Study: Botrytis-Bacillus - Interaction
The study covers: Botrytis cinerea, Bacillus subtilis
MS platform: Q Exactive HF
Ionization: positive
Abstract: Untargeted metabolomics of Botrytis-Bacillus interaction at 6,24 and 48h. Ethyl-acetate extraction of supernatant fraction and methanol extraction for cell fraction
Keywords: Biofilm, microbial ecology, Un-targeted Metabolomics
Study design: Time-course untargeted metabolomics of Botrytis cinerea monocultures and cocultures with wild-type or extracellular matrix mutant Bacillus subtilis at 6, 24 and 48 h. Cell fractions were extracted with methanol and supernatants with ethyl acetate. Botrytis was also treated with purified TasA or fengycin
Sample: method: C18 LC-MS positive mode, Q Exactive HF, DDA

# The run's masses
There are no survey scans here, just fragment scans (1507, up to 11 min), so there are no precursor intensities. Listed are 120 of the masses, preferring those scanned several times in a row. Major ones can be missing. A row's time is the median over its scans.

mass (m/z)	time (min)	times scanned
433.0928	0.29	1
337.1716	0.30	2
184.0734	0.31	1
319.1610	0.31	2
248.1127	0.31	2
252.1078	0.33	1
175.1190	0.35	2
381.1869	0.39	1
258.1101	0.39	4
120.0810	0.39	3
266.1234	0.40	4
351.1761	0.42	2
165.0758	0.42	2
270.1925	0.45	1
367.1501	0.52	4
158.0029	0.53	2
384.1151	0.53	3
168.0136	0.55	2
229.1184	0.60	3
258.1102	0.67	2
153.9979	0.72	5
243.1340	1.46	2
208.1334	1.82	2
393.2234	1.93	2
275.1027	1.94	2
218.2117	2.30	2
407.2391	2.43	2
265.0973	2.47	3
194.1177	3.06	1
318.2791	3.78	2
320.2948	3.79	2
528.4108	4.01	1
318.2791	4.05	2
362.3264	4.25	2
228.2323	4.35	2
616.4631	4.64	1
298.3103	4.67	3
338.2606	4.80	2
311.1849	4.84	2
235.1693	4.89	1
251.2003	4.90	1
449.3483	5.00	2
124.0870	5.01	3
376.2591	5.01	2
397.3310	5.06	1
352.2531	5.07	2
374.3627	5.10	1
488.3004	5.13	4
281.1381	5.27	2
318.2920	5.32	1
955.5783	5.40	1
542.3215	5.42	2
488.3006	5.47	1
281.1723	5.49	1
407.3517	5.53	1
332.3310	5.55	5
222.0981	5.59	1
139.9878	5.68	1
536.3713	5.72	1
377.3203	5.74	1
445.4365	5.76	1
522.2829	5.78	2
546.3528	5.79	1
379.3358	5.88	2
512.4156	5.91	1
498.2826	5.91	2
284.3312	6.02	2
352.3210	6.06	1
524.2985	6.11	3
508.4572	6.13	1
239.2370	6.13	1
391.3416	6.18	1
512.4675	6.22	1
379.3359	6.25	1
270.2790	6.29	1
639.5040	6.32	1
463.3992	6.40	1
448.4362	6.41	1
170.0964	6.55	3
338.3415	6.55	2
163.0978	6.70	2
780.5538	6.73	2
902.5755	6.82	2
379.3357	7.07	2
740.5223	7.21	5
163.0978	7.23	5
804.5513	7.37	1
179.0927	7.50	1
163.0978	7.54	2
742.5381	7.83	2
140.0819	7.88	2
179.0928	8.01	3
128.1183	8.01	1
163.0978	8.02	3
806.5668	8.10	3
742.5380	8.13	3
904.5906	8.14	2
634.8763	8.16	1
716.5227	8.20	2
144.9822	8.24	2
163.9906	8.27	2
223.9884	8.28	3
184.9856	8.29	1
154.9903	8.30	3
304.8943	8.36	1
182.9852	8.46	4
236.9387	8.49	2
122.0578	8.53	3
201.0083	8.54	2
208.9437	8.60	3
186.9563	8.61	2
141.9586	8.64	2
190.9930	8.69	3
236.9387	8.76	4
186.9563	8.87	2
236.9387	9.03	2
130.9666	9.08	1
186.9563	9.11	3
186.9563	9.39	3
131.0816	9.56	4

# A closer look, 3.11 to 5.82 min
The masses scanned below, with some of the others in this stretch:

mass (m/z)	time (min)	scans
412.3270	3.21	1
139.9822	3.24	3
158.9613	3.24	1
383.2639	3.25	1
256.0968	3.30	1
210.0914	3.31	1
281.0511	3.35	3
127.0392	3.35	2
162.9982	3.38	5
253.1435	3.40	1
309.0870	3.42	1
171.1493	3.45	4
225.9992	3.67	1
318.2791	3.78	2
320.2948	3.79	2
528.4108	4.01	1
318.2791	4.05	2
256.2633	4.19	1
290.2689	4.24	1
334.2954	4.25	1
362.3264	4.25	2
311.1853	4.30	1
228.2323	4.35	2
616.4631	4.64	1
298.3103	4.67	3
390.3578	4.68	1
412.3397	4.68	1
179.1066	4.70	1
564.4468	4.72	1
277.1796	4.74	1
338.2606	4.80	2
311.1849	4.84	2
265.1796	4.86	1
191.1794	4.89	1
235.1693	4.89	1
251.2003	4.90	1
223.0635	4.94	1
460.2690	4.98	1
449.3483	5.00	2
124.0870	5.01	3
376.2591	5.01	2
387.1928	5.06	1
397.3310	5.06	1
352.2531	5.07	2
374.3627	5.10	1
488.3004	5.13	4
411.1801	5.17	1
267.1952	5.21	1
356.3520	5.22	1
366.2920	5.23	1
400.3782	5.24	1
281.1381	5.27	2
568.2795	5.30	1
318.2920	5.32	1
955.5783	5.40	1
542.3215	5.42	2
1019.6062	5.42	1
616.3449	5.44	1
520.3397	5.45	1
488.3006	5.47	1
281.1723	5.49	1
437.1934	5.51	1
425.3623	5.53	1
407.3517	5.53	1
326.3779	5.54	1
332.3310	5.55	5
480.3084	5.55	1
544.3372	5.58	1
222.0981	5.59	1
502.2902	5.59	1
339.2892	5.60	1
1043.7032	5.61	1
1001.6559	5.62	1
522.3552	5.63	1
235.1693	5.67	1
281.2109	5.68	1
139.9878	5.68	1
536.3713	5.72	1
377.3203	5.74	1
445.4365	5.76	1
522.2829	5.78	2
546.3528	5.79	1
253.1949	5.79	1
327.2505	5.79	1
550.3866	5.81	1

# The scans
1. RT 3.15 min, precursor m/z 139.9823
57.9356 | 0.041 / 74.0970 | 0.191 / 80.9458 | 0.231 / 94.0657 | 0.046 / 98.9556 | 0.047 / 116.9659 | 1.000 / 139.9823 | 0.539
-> Reads as inorganic or metal-containing ion.

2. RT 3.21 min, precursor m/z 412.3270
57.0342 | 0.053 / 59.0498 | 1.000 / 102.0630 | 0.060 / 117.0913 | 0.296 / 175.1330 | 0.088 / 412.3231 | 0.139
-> C20H46NO7+; most likely C20H42O7 as [M+NH4]+. No structure assigned. Likely class: Organooxygen compounds.
Peaks: 175.1330 C9H19O3+ | 117.0913 C6H13O2+ | 59.0498 C3H7O+ | 57.0342 C3H5O+
Possible structures for C20H42O7 [M+NH4]+ (probability): 0.46 CCOC(C)COC(C)COC(C)COC(C)COC(C)COC(C)CO | 0.27 CCOCC(C)OCC(C)OCC(C)OCC(C)OCC(C)OCC(C)O | 0.27 none of these

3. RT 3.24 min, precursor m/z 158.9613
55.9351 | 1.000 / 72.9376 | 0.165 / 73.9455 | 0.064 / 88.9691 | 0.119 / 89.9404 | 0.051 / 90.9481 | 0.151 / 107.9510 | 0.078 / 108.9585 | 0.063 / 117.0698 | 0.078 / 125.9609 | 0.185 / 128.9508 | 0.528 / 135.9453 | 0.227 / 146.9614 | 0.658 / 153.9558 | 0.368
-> Reads as salt cluster ion.

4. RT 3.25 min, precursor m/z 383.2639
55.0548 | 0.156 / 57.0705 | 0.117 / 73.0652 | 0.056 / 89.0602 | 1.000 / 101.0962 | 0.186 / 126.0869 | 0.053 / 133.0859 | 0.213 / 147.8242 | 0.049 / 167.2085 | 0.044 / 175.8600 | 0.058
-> [M+H]+ of C18H38O8; best candidate, uncertain: CCCCOCCOCCOCCOCCOCCOCCOCCO.
Peaks: 133.0859 C6H13O3+ | 101.0962 C6H13O+ | 89.0602 C4H9O2+ | 73.0652 C4H9O+ | 57.0705 C4H9+ | 55.0548 C4H7+
Possible structures for C18H38O8 [M+H]+ (probability): 0.61 CCCCOCCOCCOCCOCCOCCOCCOCCO | 0.39 none of these

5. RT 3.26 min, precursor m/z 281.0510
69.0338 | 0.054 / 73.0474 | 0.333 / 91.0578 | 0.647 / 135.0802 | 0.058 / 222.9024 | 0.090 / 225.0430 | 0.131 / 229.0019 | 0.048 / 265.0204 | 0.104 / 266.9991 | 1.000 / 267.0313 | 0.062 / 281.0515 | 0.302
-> Reads as siloxane background ion.

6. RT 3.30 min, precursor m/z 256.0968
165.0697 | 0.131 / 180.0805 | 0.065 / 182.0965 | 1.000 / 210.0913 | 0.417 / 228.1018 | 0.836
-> C15H14NO3+; most likely C15H13NO3 as [M+H]+. No structure assigned.
Peaks: 228.1018 C14H14NO2+ | 210.0913 C14H12NO+ | 182.0965 C13H12N+ | 180.0805 C13H10N+ | 165.0697 C13H9+
Possible structures for C15H13NO3 [M+H]+ (probability): 0.31 O=Cc1ccc2n1C(Cc1ccccc1)C(=O)OC2 | 0.69 none of these

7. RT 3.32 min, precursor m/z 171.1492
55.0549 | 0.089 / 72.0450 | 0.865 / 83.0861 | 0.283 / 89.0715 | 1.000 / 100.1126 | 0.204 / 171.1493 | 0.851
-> C9H19N2O+; most likely C9H18N2O as [M+H]+. No structure assigned.
Peaks: 171.1493 precursor | 100.1126 C6H14N+ | 89.0715 C3H9N2O+ | 83.0861 C6H11+ | 72.0450 C3H6NO+ | 55.0549 C4H7+
Possible structures for C9H18N2O [M+H]+ (probability): 0.28 3-Cyclohexyl-1,1-dimethylurea, CN(C)C(=O)NC1CCCCC1 | 0.72 none of these

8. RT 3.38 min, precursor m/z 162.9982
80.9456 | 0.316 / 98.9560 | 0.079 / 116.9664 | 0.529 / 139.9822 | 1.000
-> Reads as inorganic or metal-containing ion.

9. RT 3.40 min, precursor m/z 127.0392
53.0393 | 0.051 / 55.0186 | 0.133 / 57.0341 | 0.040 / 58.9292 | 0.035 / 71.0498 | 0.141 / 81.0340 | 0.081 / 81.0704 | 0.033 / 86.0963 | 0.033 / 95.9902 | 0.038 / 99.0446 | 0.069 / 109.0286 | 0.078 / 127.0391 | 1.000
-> Neutral losses: H2O to 109.0286, CO to 99.0446, CH2O2 to 81.0340, C2H2O3 to 53.0393. By mass alone: 109.0286 C6H5O2+, 99.0446 C5H7O2+, 81.0340 C5H5O+, 71.0498 C4H7O+, 57.0341 C3H5O+. No formula scored well. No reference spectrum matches.

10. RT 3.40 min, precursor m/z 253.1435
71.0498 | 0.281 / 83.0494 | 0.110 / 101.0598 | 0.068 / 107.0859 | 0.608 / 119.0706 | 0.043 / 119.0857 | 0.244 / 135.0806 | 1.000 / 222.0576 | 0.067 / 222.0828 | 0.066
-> C14H21O4+; most likely C14H20O4 as [M+H]+. No structure assigned. Likely class: Benzene and substituted derivatives.
Peaks: 135.0806 C9H11O+ | 119.0857 C9H11+ | 119.0706 C5H11O3+ | 107.0859 C8H11+ | 101.0598 C5H9O2+ | 83.0494 C5H7O+ | 71.0498 C4H7O+
Possible structures for C14H20O4 [M+H]+ (probability): 0.40 Cc1ccc(C2OCC(CO)(CO)CO2)cc1C | 0.60 none of these

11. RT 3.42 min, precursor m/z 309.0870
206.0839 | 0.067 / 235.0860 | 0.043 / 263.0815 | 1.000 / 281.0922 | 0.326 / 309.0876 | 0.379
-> Likely Flazin, O=C(O)c1cc2c([nH]c3ccccc32)c(-c2ccc(CO)o2)n1 (C17H12N2O4, [M+H]+).
Peaks: 309.0876 precursor | 281.0922 C16H13N2O3+ | 263.0815 C16H11N2O2+
Possible structures for C17H12N2O4 [M+H]+ (probability): 0.76 Flazin, O=C(O)c1cc2c([nH]c3ccccc32)c(-c2ccc(CO)o2)n1 | 0.24 none of these

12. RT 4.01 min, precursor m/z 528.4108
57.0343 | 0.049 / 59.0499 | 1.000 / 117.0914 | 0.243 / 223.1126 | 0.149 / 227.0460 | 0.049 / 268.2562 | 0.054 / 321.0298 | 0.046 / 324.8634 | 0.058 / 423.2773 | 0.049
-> Tentative composition C26H58NO9+.
Peaks: 117.0914 C6H13O2+ | 59.0499 C3H7O+ | 57.0343 C3H5O+

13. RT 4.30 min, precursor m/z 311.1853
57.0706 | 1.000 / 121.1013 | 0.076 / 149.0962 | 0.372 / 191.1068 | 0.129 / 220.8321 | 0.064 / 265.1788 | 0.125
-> Composition C17H27O5+; not identified further.
Peaks: 191.1068 C12H15O2+ | 149.0962 C10H13O+ | 121.1013 C9H13+ | 57.0706 C4H9+
Possible structures for C17H26O5 [M+H]+ (probability): 0.16 Valdiate, CC(=O)OCC1=COC(OC(=O)CC(C)C)C2C(C)CCC12 | 0.05 CC(=O)OC1CC(OC(=O)C(C)(C)C)C2(C)CCC(=O)CC12 | 0.79 none of these

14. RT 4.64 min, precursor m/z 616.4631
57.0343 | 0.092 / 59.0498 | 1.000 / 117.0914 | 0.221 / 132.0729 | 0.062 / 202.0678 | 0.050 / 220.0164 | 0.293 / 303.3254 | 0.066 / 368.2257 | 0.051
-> Likely PPG (10), CC(O)COC(C)COC(C)COC(C)COC(C)COC(C)COC(C)COC(C)COC(C)COC(C)CO (C30H62O11, [M+NH4]+). Likely class: Organooxygen compounds.
Peaks: 117.0914 C6H13O2+ | 59.0498 C3H7O+ | 57.0343 C3H5O+
Possible structures for C30H62O11 [M+NH4]+ (probability): 0.77 PPG (10), CC(O)COC(C)COC(C)COC(C)COC(C)COC(C)COC(C)COC(C)COC(C)COC(C)CO | 0.06 CC(O)COC(C)COC(C)COC(C)COC(C)COCC(C)OCC(C)OCC(C)OCC(C)OCC(C)O | 0.17 none of these

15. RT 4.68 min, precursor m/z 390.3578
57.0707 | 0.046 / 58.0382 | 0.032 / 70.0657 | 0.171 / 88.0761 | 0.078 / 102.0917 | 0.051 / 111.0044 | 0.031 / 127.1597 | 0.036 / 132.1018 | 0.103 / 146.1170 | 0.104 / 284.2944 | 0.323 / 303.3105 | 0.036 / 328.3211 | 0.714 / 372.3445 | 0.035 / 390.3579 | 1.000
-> Likely CCCCCCCCCCCCCCN(CCOCCO)CCOCCO or a close isomer (C22H47NO4, [M+H]+). Likely class: Organonitrogen compounds.
Peaks: 390.3579 precursor | 328.3211 C20H42NO2+ | 146.1170 C7H16NO2+ | 132.1018 C6H14NO2+ | 102.0917 C5H12NO+ | 88.0761 C4H10NO+ | 70.0657 C4H8N+ | 57.0707 C4H9+

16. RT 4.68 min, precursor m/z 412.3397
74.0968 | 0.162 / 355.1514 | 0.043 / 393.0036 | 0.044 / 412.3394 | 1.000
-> Appears at about the same time as scan 15, and the two masses fit one molecule, C22H47NO4, as [M+H]+ there and [M+Na]+ here. Likely CCCCCCCCCCCCCCN(CCOCCO)CCOCCO or a close isomer (C22H47NO4, [M+Na]+). This ion alone may not settle the call.
Peaks: 412.3394 precursor | 74.0968 C4H12N+

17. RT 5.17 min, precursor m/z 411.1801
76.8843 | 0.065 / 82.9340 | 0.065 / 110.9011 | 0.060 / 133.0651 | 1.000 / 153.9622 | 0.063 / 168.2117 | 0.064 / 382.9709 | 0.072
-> Tentative composition C24H27O6+.
Peaks: 133.0651 C9H9O+

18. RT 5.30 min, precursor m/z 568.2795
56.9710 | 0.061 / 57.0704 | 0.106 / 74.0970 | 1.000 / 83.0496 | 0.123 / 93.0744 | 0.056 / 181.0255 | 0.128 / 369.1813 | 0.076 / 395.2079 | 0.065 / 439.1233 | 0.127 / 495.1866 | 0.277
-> By mass alone: 83.0496 C5H7O+, 74.0970 C4H12N+, 57.0704 C4H9+. No formula scored well. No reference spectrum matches.

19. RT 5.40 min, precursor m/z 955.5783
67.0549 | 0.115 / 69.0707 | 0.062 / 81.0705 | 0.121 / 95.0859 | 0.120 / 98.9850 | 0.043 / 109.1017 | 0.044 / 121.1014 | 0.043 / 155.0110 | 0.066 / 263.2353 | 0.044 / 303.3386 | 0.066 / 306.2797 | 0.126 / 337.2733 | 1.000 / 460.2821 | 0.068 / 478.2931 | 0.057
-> Tentative composition C46H89N2O14P2+.

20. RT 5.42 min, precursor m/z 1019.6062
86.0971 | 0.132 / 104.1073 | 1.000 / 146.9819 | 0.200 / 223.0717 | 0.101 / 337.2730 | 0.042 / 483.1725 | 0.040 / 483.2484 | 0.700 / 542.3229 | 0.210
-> By mass alone: 104.1073 C5H14NO+, 86.0971 C5H12N+. No formula scored well. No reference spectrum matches.

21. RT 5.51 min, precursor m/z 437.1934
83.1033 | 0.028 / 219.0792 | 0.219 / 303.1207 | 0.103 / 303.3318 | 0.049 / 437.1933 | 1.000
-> Composition C24H30NaO6+; not identified further.
Peaks: 437.1933 precursor | 303.1207 C15H20NaO5+ | 219.0792 C14H12NaO+
Possible structures for C24H30O6 [M+Na]+ (probability): 0.11 Eplerenone, COC(=O)C1CC2=CC(=O)CCC2(C)C23OC2CC2(C)C(CCC24CCC(=O)O4)C13 | 0.89 none of these

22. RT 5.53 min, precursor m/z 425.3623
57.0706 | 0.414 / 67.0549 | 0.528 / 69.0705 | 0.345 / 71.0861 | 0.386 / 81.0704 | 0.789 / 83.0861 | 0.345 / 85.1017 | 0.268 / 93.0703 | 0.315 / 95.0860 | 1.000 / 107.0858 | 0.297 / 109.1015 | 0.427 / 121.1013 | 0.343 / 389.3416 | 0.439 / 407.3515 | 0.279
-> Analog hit: MG 24:1 | [M+H]+ | delta -16.0313 | -CH4. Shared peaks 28, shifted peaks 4. So [M+H]+ of C26H48O4. The link is tentative.
Peaks: 121.1013 C9H13+ | 109.1015 C8H13+ | 107.0858 C8H11+ | 95.0860 C7H11+ | 93.0703 C7H9+ | 85.1017 C6H13+ | 83.0861 C6H11+ | 81.0704 C6H9+ | 71.0861 C5H11+ | 69.0705 C5H9+ | 67.0549 C5H7+ | 57.0706 C4H9+

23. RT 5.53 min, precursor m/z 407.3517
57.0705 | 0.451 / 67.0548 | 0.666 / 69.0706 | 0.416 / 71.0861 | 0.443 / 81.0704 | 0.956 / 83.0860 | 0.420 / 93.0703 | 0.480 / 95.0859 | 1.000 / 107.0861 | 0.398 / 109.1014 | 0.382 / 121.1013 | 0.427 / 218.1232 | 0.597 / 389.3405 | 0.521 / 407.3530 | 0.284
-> Comes out with scan 22, and together they fit one molecule, C26H48O4, as [M+H]+ there and [M+H-H2O]+ here. The ion is then C26H47O3+.
Peaks: 407.3530 precursor | 121.1013 C9H13+ | 109.1014 C8H13+ | 107.0861 C8H11+ | 95.0859 C7H11+ | 93.0703 C7H9+ | 83.0860 C6H11+ | 81.0704 C6H9+ | 71.0861 C5H11+ | 69.0706 C5H9+ | 67.0548 C5H7+ | 57.0705 C4H9+

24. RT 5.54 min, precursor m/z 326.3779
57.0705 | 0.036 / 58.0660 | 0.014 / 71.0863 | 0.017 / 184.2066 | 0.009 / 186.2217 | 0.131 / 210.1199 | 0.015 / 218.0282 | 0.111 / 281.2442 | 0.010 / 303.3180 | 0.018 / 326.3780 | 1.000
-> Composition C22H48N+; not identified further. Likely class: Organonitrogen compounds.
Peaks: 326.3780 precursor | 186.2217 C12H28N+ | 184.2066 C12H26N+ | 71.0863 C5H11+ | 58.0660 C3H8N+ | 57.0705 C4H9+

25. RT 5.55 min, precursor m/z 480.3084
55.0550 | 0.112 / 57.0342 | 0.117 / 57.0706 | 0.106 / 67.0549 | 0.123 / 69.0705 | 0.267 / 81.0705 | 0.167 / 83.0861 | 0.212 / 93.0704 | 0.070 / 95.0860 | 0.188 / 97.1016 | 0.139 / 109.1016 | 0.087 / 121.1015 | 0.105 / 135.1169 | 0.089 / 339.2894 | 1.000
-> Lipid: LPE 18:1 (C23H46NO7P, [M+H]+).
Peaks: 339.2894 C21H39O3+ | 135.1169 C10H15+ | 121.1015 C9H13+ | 109.1016 C8H13+ | 97.1016 C7H13+ | 95.0860 C7H11+ | 93.0704 C7H9+ | 83.0861 C6H11+ | 81.0705 C6H9+ | 69.0705 C5H9+ | 67.0549 C5H7+ | 57.0706 C4H9+ | 57.0342 C3H5O+ | 55.0550 C4H7+

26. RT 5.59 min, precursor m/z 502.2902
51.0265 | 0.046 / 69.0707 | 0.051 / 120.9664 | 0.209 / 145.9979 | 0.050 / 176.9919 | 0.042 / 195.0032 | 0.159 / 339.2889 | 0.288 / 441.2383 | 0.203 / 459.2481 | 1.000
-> Appears at about the same time as scan 25, and the two masses fit one molecule, C23H46NO7P, as [M+H]+ there and [M+Na]+ here. So this ion is probably C23H46NNaO7P+.
Peaks: 459.2481 C21H41NaO7P+ | 441.2383 C21H39NaO6P+ | 339.2889 C19H40NaO3+ | 195.0032 C3H9NaO6P+ | 176.9919 C3H7NaO5P+ | 145.9979 C2H6NNaO3P+ | 69.0707 C5H9+

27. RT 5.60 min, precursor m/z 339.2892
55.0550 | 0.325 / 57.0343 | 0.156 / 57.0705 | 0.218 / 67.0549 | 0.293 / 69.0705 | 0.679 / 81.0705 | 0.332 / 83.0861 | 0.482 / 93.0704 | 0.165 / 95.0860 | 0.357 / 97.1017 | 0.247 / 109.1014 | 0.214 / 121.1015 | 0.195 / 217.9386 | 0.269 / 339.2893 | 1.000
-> Composition C21H39O3+; not identified further.
Peaks: 339.2893 precursor | 121.1015 C9H13+ | 109.1014 C8H13+ | 97.1017 C7H13+ | 95.0860 C7H11+ | 93.0704 C7H9+ | 83.0861 C6H11+ | 81.0705 C6H9+ | 69.0705 C5H9+ | 67.0549 C5H7+ | 57.0705 C4H9+ | 57.0343 C3H5O+ | 55.0550 C4H7+

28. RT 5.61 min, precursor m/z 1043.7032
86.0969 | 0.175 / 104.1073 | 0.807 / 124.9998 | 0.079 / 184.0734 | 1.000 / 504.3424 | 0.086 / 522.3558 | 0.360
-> Composition C52H105N2O14P2+; not identified further. Likely class: Glycerophospholipids.
Peaks: 184.0734 C5H15NO4P+ | 124.9998 C2H6O4P+ | 104.1073 C5H14NO+ | 86.0969 C5H12N+

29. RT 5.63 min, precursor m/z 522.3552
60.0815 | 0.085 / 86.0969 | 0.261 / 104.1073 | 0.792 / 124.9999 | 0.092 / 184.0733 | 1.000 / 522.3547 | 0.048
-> [M+H]+ of LPC 18:1, C26H52NO7P (rule-based lipid annotation). The chain is known only by its carbons and double bonds.
Peaks: 522.3547 precursor | 184.0733 C5H15NO4P+ | 124.9999 C2H6O4P+ | 104.1073 C5H14NO+ | 86.0969 C5H12N+ | 60.0815 C3H10N+

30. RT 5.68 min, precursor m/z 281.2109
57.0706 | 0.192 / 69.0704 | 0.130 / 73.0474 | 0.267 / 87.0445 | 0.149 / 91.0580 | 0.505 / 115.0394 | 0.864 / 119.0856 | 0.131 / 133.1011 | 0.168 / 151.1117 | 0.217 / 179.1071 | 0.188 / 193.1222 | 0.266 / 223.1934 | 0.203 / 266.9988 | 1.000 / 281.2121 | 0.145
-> Composition C17H29O3+; not identified further.
Peaks: 281.2121 precursor | 193.1222 C12H17O2+ | 179.1071 C11H15O2+ | 151.1117 C10H15O+ | 133.1011 C10H13+ | 119.0856 C9H11+ | 115.0394 C5H7O3+ | 87.0445 C4H7O2+ | 69.0704 C5H9+ | 57.0706 C4H9+

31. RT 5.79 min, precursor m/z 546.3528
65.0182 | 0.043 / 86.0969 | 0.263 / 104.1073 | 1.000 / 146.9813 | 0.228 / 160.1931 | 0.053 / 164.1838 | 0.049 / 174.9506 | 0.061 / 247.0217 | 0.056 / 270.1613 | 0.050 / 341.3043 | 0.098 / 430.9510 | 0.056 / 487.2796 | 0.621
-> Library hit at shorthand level: LPC 18:0 | C26H54NO7P | [M+Na]+.
Peaks: 487.2796 C23H45NaO7P+ | 146.9813 C2H5NaO4P+ | 104.1073 C5H14NO+ | 86.0969 C5H12N+

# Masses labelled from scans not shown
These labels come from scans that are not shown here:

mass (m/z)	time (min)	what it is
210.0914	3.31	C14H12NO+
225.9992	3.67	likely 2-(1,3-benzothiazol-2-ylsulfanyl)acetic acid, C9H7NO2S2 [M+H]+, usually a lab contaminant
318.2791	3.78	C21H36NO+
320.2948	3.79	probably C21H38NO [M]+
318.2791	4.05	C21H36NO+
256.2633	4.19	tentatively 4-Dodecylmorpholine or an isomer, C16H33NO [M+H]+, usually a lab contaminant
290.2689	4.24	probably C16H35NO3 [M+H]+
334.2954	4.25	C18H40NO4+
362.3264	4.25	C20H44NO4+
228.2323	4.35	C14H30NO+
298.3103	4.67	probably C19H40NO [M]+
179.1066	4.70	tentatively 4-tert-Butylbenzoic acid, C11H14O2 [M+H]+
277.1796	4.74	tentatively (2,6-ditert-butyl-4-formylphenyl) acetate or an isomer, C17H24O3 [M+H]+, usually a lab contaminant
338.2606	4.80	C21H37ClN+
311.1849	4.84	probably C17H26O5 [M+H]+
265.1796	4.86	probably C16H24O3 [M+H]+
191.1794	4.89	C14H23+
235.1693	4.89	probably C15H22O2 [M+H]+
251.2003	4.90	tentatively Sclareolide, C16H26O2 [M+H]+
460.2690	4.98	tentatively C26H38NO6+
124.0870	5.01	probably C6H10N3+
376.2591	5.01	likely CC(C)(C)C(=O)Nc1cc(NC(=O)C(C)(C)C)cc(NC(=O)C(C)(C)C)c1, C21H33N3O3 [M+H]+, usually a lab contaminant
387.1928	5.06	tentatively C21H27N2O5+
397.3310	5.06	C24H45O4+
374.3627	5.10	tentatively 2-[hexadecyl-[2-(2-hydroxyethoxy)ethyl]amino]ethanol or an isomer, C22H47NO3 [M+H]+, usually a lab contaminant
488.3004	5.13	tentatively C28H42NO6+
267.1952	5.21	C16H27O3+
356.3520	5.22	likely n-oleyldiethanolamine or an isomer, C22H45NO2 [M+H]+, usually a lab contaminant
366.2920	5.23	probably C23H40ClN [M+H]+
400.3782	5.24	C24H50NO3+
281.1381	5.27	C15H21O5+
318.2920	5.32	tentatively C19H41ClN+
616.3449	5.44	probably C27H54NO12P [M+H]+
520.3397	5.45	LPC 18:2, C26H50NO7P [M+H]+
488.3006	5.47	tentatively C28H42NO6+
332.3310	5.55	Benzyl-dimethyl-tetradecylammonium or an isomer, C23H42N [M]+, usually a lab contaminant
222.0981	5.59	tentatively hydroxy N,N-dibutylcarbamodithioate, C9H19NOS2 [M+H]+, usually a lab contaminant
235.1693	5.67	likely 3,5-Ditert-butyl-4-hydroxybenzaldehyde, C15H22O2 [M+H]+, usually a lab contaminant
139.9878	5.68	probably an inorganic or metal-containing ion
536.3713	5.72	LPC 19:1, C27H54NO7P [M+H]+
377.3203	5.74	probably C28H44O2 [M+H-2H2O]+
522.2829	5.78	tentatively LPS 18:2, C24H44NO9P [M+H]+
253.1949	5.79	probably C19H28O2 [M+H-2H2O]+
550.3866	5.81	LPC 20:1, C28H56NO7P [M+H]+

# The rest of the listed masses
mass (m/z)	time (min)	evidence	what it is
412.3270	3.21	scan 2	probably C20H42O7 [M+NH4]+
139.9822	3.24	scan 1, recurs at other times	probably an inorganic or metal-containing ion (perhaps background, or a peak's tail)
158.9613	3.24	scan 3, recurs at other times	probably a salt cluster ion (perhaps background, or a peak's tail)
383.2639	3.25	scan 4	tentatively CCCCOCCOCCOCCOCCOCCOCCOCCO, C18H38O8 [M+H]+, usually a lab contaminant
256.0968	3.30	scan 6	probably C15H13NO3 [M+H]+
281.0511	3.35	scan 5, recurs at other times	probably a siloxane background ion (perhaps background, or a peak's tail)
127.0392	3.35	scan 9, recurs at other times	no label (perhaps background, or a peak's tail)
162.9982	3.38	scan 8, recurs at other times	probably an inorganic or metal-containing ion (perhaps background, or a peak's tail)
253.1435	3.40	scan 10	probably C14H20O4 [M+H]+
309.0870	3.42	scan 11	likely Flazin, C17H12N2O4 [M+H]+
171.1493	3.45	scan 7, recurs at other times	probably C9H18N2O [M+H]+ (perhaps background, or a peak's tail)
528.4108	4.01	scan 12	tentatively C26H58NO9+
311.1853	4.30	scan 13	C17H27O5+
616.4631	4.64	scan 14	likely PPG (10), C30H62O11 [M+NH4]+, usually a lab contaminant
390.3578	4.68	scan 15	likely CCCCCCCCCCCCCCN(CCOCCO)CCOCCO or an isomer, C22H47NO4 [M+H]+, usually a lab contaminant
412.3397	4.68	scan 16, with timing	probably [M+Na]+ of the molecule that gives 390.3578 (likely CCCCCCCCCCCCCCN(CCOCCO)CCOCCO or an isomer), usually a lab contaminant
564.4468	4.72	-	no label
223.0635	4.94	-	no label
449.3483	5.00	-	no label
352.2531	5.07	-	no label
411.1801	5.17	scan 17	tentatively C24H27O6+
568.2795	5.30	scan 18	no label
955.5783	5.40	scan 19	tentatively C46H89N2O14P2+
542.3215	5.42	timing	probably [M+Na]+ of the molecule that gives 520.3397 (LPC 18:2)
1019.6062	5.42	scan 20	no label
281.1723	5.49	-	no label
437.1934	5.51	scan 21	C24H30NaO6+
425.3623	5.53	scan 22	probably C26H48O4 [M+H]+
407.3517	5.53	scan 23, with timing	probably [M+H-H2O]+ of the molecule that gives 425.3623 (C26H48O4)
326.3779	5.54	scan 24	C22H48N+
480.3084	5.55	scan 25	LPE 18:1, C23H46NO7P [M+H]+
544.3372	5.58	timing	probably [M+Na]+ of the molecule that gives 522.3552 (LPC 18:1)
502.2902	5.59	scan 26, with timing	probably [M+Na]+ of the molecule that gives 480.3084 (LPE 18:1)
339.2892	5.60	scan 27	C21H39O3+
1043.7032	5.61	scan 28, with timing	probably [2M+H]+ of the molecule that gives 522.3552 (LPC 18:1)
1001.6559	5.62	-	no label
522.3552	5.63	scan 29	LPC 18:1, C26H52NO7P [M+H]+
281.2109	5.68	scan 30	C17H29O3+
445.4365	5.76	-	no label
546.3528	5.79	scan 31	putatively LPC 18:0, C26H54NO7P [M+Na]+
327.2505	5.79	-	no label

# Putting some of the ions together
- At 4.68 min, 2 masses probably come from one molecule, likely CCCCCCCCCCCCCCN(CCOCCO)CCOCCO or an isomer (C22H47NO4), usually a lab contaminant: 390.3578 [M+H]+ and 412.3397 [M+Na]+.
- At 5.45 min, 2 masses probably come from one molecule, LPC 18:2 (C26H50NO7P): 520.3397 [M+H]+ and 542.3215 [M+Na]+.
- At 5.53 min, 2 masses probably come from one molecule, C26H48O4: 425.3623 [M+H]+ and 407.3517 [M+H-H2O]+.
- At 5.55 min, 2 masses probably come from one molecule, LPE 18:1 (C23H46NO7P): 480.3084 [M+H]+ and 502.2902 [M+Na]+.
- At 5.63 min, 3 masses probably come from one molecule, LPC 18:1 (C26H52NO7P): 522.3552 [M+H]+, 544.3372 [M+Na]+ and 1043.7032 [2M+H]+.